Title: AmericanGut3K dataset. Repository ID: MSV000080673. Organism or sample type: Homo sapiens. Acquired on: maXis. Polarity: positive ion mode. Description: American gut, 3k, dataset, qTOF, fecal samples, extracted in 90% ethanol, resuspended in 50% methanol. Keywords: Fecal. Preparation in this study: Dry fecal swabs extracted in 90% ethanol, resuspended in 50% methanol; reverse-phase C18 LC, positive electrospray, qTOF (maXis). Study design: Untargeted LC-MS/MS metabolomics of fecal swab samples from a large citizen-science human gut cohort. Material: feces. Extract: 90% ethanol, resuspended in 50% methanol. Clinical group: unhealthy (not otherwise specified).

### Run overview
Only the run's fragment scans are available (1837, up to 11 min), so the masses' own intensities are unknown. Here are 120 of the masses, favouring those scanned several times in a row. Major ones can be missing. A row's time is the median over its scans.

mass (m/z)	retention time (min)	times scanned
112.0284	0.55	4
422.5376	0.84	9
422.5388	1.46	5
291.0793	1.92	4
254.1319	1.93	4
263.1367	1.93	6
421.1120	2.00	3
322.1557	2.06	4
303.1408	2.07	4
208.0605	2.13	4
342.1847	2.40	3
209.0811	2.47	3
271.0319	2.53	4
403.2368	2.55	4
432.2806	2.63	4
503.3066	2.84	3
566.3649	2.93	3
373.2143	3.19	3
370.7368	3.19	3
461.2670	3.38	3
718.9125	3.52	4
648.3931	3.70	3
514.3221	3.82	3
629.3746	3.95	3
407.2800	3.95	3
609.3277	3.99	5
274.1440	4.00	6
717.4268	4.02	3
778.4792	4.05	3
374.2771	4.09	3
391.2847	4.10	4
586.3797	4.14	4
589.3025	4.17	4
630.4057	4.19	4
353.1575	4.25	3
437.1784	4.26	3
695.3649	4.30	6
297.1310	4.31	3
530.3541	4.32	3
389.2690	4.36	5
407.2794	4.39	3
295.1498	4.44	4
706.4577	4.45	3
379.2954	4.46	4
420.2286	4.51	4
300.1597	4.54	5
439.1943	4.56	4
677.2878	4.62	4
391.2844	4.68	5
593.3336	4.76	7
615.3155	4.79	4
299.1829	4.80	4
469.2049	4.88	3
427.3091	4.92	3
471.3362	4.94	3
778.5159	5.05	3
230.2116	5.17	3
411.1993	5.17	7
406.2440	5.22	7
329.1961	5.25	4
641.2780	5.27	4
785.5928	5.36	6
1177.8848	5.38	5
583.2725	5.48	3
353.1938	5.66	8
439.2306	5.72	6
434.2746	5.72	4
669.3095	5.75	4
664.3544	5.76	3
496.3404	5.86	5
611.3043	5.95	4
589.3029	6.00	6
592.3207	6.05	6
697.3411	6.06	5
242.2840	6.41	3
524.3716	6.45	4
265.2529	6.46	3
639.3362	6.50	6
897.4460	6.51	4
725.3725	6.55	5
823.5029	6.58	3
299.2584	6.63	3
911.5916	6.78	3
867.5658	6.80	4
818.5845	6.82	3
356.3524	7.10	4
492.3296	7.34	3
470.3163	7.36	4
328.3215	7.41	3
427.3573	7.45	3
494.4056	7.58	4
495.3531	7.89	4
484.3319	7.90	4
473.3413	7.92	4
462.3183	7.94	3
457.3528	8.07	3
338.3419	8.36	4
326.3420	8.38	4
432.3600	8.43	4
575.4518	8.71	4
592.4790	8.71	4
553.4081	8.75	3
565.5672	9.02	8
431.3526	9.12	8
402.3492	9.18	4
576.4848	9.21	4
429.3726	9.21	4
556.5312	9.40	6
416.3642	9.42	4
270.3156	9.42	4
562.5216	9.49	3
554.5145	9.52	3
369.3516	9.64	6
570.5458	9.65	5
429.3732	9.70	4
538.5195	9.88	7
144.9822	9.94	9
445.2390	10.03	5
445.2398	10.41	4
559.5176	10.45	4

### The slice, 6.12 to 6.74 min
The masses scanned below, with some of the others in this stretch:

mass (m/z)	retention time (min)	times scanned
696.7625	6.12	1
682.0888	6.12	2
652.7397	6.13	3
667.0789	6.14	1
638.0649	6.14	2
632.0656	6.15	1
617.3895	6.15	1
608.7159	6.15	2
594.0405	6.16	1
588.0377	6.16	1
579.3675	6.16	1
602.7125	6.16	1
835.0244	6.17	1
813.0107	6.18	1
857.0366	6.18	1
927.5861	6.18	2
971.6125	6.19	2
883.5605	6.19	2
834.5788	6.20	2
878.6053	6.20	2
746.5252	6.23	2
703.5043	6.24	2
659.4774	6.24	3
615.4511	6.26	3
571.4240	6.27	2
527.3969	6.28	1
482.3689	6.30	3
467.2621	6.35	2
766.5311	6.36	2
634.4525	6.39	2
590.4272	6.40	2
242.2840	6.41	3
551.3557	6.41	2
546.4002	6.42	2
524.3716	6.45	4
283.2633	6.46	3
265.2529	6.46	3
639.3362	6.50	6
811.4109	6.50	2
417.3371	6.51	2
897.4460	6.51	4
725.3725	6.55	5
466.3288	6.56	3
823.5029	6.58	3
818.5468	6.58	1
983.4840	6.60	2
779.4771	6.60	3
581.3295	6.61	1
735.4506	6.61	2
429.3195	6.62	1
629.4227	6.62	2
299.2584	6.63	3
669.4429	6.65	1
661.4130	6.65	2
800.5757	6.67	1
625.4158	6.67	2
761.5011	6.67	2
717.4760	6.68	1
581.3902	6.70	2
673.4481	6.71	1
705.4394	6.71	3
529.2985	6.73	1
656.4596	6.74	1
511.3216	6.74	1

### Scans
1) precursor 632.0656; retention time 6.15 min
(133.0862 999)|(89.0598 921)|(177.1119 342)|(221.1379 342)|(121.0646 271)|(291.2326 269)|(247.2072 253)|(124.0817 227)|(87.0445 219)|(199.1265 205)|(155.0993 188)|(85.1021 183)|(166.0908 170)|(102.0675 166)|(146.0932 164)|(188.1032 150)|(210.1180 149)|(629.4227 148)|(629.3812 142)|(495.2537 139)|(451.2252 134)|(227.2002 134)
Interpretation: Small ions: 121.0646 C8H9O+, 89.0598 C4H9O2+, 87.0445 C4H7O2+. Commonly read as 89.0598 (polyethylene glycol unit), though other structures fit.

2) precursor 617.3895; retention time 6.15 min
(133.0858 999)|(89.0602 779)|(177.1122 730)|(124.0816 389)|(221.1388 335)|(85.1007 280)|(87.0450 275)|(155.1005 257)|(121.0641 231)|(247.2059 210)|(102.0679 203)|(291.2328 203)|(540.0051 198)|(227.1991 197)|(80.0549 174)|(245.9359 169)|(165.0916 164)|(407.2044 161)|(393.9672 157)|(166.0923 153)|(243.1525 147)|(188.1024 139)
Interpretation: Small ions: 165.0916 C10H13O2+, 89.0602 C4H9O2+, 85.1007 C6H13+. Commonly read as 89.0602 (polyethylene glycol unit), though other structures fit.

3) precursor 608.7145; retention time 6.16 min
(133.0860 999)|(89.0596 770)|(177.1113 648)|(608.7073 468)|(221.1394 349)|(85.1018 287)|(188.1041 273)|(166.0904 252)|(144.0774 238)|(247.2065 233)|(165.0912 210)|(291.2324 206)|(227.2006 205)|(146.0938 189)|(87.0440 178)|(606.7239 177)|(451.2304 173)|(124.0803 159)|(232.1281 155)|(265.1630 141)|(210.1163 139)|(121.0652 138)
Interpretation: Small ions: 121.0652 C8H9O+, 89.0596 C4H9O2+, 87.0440 C4H7O2+, 85.1018 C6H13+. Commonly read as 89.0596 (polyethylene glycol unit), though other structures fit.

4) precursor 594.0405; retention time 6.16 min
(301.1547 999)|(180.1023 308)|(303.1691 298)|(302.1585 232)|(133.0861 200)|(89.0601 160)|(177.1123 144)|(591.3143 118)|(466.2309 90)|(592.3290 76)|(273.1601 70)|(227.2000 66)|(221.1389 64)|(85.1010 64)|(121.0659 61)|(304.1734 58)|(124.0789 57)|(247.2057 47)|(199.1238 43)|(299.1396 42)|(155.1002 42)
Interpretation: Small ions: 89.0601 C4H9O2+, 85.1010 C6H13+. Commonly read as 89.0601 (polyethylene glycol unit), though other structures fit.

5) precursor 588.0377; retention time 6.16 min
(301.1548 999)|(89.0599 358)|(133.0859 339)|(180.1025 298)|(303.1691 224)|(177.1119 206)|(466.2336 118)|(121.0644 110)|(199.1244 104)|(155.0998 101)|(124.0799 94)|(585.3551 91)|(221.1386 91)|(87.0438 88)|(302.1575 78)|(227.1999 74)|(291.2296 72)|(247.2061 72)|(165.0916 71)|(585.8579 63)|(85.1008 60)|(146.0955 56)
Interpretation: Small ions: 165.0916 C10H13O2+, 89.0599 C4H9O2+, 87.0438 C4H7O2+, 85.1008 C6H13+. Commonly read as 89.0599 (polyethylene glycol unit), though other structures fit.

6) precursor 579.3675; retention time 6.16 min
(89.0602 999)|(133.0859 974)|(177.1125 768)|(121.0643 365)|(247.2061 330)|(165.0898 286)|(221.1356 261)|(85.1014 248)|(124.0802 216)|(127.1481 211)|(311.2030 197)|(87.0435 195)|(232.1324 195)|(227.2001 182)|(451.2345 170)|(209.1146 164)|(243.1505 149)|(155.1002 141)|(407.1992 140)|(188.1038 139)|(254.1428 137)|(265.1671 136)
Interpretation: Small ions: 127.1481 C9H19+, 89.0602 C4H9O2+, 87.0435 C4H7O2+, 85.1014 C6H13+. Commonly read as 89.0602 (polyethylene glycol unit), though other structures fit.

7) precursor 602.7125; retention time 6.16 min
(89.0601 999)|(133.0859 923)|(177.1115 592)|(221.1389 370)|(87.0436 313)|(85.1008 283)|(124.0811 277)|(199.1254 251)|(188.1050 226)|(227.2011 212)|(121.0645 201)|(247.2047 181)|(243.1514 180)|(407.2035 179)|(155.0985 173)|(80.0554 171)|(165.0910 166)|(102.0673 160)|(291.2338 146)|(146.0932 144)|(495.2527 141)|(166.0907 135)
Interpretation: Small ions: 121.0645 C8H9O+, 89.0601 C4H9O2+, 87.0436 C4H7O2+, 85.1008 C6H13+. Commonly read as 89.0601 (polyethylene glycol unit), though other structures fit.

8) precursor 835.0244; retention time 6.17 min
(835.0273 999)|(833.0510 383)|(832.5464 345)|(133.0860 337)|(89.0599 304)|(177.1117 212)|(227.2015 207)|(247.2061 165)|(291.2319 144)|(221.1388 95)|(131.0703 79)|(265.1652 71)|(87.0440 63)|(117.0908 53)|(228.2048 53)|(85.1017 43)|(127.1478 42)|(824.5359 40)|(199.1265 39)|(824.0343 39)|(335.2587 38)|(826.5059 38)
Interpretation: Small ions: 131.0703 C6H11O3+, 127.1478 C9H19+, 117.0908 C6H13O2+, 89.0599 C4H9O2+, 87.0440 C4H7O2+, 85.1017 C6H13+. Commonly read as 89.0599 (polyethylene glycol unit), though other structures fit.

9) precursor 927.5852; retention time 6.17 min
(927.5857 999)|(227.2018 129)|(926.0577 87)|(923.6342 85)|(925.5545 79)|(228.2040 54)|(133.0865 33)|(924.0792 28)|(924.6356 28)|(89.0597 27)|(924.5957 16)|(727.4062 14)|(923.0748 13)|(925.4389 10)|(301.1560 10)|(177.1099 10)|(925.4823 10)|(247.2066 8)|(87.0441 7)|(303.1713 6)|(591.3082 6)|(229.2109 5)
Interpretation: Tentative composition C44H88NaO18+. This scan alone may not settle the call.

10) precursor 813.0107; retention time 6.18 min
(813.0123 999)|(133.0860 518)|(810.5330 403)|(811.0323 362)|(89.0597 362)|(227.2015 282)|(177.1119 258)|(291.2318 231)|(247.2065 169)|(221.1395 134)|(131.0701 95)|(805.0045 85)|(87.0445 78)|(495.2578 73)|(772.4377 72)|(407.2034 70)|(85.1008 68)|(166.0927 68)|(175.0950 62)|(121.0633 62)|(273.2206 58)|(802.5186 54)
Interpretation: Small ions: 131.0701 C6H11O3+, 89.0597 C4H9O2+, 87.0445 C4H7O2+, 85.1008 C6H13+. Commonly read as 89.0597 (polyethylene glycol unit), though other structures fit.

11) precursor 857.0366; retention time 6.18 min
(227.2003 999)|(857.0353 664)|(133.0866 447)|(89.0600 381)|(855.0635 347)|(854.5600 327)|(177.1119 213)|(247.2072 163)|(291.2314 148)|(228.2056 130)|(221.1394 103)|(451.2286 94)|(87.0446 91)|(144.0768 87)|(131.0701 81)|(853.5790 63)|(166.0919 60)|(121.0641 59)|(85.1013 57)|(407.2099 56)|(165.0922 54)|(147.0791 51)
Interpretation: Small ions: 144.0768 C5H10N3O2+, 131.0701 C6H11O3+, 89.0600 C4H9O2+, 87.0446 C4H7O2+, 85.1013 C6H13+. Commonly read as 89.0600 (polyethylene glycol unit), though other structures fit.

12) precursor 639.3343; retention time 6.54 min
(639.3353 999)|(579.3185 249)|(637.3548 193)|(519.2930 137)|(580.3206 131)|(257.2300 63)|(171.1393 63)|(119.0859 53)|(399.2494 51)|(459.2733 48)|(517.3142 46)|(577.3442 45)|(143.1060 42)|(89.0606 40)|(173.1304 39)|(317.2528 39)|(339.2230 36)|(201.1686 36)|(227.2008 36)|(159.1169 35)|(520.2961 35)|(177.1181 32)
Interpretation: Tentative composition C31H52NaO12+. This scan alone may not settle the call.
Assigned peaks:
  m/z 89.0606 C4H9O2+
  m/z 119.0859 C9H11+
  m/z 143.1060 C8H15O2+
  m/z 159.1169 C12H15+
  m/z 227.2008 C14H27O2+
  m/z 399.2494 C23H36NaO4+
  m/z 459.2733 C25H40NaO6+
  m/z 517.3142 C28H46NaO7+
  m/z 519.2930 C27H44NaO8+
  m/z 579.3185 C31H47O10+
  m/z 580.3206 C29H49NaO10+•
  m/z 639.3353 C31H52NaO12+ (precursor)

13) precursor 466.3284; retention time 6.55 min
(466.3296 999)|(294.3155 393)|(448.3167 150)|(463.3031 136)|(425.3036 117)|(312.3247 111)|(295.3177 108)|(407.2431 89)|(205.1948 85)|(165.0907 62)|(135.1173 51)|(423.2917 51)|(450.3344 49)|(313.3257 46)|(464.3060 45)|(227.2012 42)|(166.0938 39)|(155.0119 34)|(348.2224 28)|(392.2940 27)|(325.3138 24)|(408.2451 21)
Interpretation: Tentatively the lipid LPE O-18:1 (C23H48NO6P, [M+H]+).

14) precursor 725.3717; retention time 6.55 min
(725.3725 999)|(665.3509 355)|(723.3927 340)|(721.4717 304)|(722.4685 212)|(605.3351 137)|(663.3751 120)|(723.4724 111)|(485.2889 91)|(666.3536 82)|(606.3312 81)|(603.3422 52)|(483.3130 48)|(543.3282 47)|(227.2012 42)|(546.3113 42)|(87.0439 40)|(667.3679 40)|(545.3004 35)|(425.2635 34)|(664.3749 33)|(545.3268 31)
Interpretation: Tentative composition C35H58NaO14+. This scan alone may not settle the call.

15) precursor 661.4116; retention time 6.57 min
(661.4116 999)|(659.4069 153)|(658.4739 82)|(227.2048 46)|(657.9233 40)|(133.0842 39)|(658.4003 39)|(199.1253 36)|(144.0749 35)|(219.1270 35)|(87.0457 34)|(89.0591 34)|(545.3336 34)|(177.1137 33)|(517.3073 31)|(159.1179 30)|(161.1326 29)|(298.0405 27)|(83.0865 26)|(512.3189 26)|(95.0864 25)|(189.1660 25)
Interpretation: Tentative composition C32H62NaO12+. Another ion of the same compound would help confirm this.

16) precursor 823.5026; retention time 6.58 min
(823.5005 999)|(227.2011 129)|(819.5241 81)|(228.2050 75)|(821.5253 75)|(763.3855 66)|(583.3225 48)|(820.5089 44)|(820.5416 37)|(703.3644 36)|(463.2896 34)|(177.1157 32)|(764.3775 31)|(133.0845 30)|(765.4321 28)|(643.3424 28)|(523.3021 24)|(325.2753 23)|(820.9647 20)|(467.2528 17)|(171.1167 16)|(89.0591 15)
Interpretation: Ion formula C39H76NaO16+; adduct and structure open. Another ion of the same compound would help confirm this.

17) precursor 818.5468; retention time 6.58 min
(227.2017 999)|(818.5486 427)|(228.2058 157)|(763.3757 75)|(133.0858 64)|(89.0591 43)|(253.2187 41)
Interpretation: Ion formula C39H80NO16+; adduct and structure open. This scan alone may not settle the call.

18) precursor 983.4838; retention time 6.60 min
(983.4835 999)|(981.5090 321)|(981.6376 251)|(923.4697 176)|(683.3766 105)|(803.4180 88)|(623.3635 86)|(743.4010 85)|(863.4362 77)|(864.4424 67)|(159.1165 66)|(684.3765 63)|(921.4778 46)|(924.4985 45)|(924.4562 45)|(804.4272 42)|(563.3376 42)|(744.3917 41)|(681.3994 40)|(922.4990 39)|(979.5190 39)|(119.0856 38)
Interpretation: Tentative composition C47H76NaO20+. This scan alone may not settle the call.

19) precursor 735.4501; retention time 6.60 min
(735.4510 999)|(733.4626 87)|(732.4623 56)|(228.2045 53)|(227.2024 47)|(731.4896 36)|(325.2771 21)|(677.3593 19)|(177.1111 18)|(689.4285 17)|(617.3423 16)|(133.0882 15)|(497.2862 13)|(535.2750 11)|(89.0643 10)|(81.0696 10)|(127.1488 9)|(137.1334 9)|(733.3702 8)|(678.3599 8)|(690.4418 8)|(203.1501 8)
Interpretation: Tentative composition C35H68NaO14+. Another ion of the same compound would help confirm this.

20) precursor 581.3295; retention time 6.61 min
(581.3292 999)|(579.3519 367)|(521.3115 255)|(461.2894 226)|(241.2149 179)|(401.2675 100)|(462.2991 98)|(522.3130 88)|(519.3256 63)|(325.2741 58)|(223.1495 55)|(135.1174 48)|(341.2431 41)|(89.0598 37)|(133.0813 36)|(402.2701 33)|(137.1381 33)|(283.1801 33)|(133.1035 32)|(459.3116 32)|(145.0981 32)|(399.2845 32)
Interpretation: Tentative composition C31H49O10+. This scan alone may not settle the call.
Assigned peaks:
  m/z 89.0598 C4H9O2+
  m/z 135.1174 C10H15+
  m/z 325.2741 C20H37O3+
  m/z 401.2675 C25H37O4+
  m/z 459.3116 C28H43O5+
  m/z 461.2894 C27H41O6+
  m/z 462.2991 C27H42O6+•
  m/z 521.3115 C29H45O8+ (loss of C2H4O2)
  m/z 581.3292 C31H49O10+ (precursor)

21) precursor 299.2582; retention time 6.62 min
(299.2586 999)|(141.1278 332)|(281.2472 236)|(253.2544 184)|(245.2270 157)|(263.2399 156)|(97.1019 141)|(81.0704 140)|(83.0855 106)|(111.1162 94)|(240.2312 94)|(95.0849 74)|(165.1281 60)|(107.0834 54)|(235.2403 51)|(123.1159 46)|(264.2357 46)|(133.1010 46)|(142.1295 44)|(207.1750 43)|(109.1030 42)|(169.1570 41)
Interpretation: Ion C18H35O3+, likely [M+H]+ of C18H34O3; structure open.
Assigned peaks:
  m/z 81.0704 C6H9+
  m/z 83.0855 C6H11+
  m/z 95.0849 C7H11+
  m/z 97.1019 C7H13+
  m/z 111.1162 C8H15+
  m/z 123.1159 C9H15+
  m/z 141.1278 C9H17O+
  m/z 245.2270 C18H29+ (loss of 3 H2O)
  m/z 281.2472 C18H33O2+ (loss of H2O)
  m/z 299.2586 C18H35O3+ (precursor)
Chance of each structure for C18H34O3 [M+H]+:
  10-Oxooctadecanoic acid, CCCCCCCCC(=O)CCCCCCCCC(=O)O (0.26)
  FA 18:1+1O, CCCCCCCCC1OC1CCCCCCCC(=O)O (0.05)
  something else (0.69)

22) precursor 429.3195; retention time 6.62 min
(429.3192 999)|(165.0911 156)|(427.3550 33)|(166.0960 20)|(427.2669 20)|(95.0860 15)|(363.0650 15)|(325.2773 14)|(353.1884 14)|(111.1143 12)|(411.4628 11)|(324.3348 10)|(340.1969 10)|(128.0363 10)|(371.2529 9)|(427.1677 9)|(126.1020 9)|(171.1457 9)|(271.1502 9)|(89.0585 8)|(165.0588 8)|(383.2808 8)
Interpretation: Tentative composition C24H45O6+. This scan alone may not settle the call.
Assigned peaks:
  m/z 95.0860 C7H11+
  m/z 165.0911 C10H13O2+
  m/z 383.2808 C22H39O5+ (loss of C2H6O)
  m/z 429.3192 C24H45O6+ (precursor)

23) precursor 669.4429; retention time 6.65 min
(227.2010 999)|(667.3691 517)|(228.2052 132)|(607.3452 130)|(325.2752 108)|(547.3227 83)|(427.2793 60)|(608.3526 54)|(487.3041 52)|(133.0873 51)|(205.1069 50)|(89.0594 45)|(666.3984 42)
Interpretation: Ion C33H65O13+, likely [M+H]+ of C33H64O13; structure open.
Assigned peaks:
  m/z 89.0594 C4H9O2+
  m/z 205.1069 C9H17O5+
  m/z 227.2010 C14H27O2+
  m/z 325.2752 C20H37O3+
Chance of each structure for C33H64O13 [M+H]+:
  CCCCCCCCCCCC(=O)OCCOCCOCCOCCOCCOCCOCCOCCOCCOCCC(=O)O (0.34)
  CCCCCCCCCCCC(=O)OCCOCCOCCOCCOCCOCCOCCOCCOCCOCC(=O)OC (0.23)
  something else (0.43)

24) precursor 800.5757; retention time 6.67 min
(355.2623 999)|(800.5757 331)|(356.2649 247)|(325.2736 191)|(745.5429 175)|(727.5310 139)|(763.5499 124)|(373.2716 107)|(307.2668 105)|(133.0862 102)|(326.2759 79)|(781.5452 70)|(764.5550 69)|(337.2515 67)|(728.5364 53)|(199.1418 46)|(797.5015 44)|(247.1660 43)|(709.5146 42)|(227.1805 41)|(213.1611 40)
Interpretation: Tentatively CC(CCC(=O)OC1CCC2(C)C(C1)CC(O)C1C2CC(O)C2(C)C(C(C)CCC(=O)O)CCC12)C1CCC2C3C(O)CC4CC(O)CCC4(C)C3CC(O)C12C (C48H78O9, [M+H]+). The selected precursor is its M+1 isotope peak.

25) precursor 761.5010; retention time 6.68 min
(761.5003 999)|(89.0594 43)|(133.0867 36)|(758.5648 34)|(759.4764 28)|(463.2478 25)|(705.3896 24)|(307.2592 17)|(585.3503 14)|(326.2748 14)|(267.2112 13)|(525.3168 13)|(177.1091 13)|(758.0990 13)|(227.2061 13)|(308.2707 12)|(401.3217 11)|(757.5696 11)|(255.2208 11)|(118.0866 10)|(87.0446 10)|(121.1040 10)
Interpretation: Small ions: 118.0866 C5H12NO2+, 89.0594 C4H9O2+, 87.0446 C4H7O2+. Commonly read as 89.0594 (polyethylene glycol unit), though other structures fit.

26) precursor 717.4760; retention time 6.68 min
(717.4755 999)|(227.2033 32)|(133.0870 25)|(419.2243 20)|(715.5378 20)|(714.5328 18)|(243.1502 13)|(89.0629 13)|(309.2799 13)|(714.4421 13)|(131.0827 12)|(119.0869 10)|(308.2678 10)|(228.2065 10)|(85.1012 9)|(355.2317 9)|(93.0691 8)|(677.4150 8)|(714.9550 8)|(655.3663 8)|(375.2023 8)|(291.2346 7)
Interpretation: Tentative composition C38H69O12+. This scan alone may not settle the call.

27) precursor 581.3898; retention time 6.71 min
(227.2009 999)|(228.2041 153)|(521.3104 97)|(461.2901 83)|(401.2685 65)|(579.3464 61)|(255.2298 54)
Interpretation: [M+H]+ of C29H56O11; a weak lead is CCCCCCCCCCCC(=O)OCCOCCOCCOCCOCCOCCOCCOCCC(=O)O or something close to it.
Assigned peaks:
  m/z 227.2009 C14H27O2+
Chance of each structure for C29H56O11 [M+H]+:
  CCCCCCCCCCCC(=O)OCCOCCOCCOCCOCCOCCOCCOCCC(=O)O (0.35)
  CCCCCCCCCCCC(=O)OCCOCCOCCOCCOCCOCCOCCOCC(=O)OC (0.14)
  something else (0.51)

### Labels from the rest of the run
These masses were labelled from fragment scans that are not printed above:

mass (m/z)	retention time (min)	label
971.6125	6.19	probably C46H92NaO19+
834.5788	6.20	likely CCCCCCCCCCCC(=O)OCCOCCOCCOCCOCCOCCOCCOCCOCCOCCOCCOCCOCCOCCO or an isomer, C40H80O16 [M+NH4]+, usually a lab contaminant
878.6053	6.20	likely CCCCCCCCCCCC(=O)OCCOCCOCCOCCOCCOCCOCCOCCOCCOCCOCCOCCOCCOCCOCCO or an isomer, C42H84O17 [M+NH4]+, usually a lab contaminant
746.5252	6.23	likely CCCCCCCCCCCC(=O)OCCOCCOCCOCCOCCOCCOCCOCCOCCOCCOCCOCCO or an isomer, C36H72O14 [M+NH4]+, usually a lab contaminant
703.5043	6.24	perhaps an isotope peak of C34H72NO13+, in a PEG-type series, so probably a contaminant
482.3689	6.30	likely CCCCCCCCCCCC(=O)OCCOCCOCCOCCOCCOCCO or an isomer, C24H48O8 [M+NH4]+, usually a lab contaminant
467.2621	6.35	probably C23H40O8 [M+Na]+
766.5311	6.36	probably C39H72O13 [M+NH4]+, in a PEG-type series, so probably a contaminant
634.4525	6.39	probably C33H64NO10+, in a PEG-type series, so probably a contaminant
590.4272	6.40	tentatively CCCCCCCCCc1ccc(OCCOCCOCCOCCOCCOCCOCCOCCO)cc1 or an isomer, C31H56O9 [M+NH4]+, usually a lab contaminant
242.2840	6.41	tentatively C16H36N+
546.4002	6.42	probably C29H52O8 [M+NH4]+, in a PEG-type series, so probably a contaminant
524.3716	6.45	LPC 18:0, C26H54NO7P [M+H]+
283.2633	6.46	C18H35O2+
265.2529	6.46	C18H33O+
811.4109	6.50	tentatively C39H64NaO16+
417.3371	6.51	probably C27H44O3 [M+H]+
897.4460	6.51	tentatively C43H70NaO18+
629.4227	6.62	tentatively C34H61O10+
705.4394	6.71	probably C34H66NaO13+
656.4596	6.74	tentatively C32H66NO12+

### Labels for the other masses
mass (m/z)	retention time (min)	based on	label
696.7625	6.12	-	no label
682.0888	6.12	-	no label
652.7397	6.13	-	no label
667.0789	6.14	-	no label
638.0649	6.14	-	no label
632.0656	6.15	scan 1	no label
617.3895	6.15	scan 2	no label
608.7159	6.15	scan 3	no label
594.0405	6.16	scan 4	no label
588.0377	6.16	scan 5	no label
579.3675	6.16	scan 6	no label
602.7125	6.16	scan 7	no label
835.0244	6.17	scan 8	no label
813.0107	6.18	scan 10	no label
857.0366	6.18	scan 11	no label
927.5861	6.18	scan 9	tentatively C44H88NaO18+
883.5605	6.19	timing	probably [M+Na]+ of the molecule that gives 878.6053 (C42H84O17), usually a lab contaminant
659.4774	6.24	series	likely an ethoxylated polymer, in a series 44.026 Da apart in neutral mass
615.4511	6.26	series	likely an ethoxylated polymer, in a series 44.026 Da apart in neutral mass
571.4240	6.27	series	likely an ethoxylated polymer, in a series 44.026 Da apart in neutral mass
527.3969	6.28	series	likely an ethoxylated polymer, in a series 44.026 Da apart in neutral mass
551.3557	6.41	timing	probably [M+Na]+ of the molecule that gives 546.4002 (C29H52O8), in a PEG-type series, so probably a contaminant
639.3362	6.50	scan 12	tentatively C31H52NaO12+
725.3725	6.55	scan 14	tentatively C35H58NaO14+
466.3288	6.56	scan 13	tentatively LPE O-18:1, C23H48NO6P [M+H]+
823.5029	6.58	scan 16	probably C39H76NaO16+
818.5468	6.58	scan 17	probably C39H80NO16+
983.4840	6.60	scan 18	tentatively C47H76NaO20+
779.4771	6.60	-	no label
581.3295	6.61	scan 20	tentatively C31H49O10+
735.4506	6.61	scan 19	tentatively C35H68NaO14+
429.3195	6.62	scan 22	tentatively C24H45O6+
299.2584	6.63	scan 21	probably C18H34O3 [M+H]+
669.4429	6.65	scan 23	probably C33H64O13 [M+H]+
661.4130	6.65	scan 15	tentatively C32H62NaO12+
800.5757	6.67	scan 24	perhaps an isotope peak of C48H79O9+
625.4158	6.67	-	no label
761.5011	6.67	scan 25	no label
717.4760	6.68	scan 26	tentatively C38H69O12+
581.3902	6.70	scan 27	tentatively CCCCCCCCCCCC(=O)OCCOCCOCCOCCOCCOCCOCCOCCC(=O)O or an isomer, C29H56O11 [M+H]+, usually a lab contaminant
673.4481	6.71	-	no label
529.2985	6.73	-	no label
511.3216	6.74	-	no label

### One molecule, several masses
- At 6.20 min, 2 masses probably come from one molecule, likely CCCCCCCCCCCC(=O)OCCOCCOCCOCCOCCOCCOCCOCCOCCOCCOCCOCCOCCOCCOCCO or an isomer (C42H84O17), usually a lab contaminant: 878.6053 [M+NH4]+ and 883.5605 [M+Na]+.
- At 6.42 min, 2 masses probably come from one molecule, C29H52O8, in a PEG-type series, so probably a contaminant: 546.4002 [M+NH4]+ and 551.3557 [M+Na]+.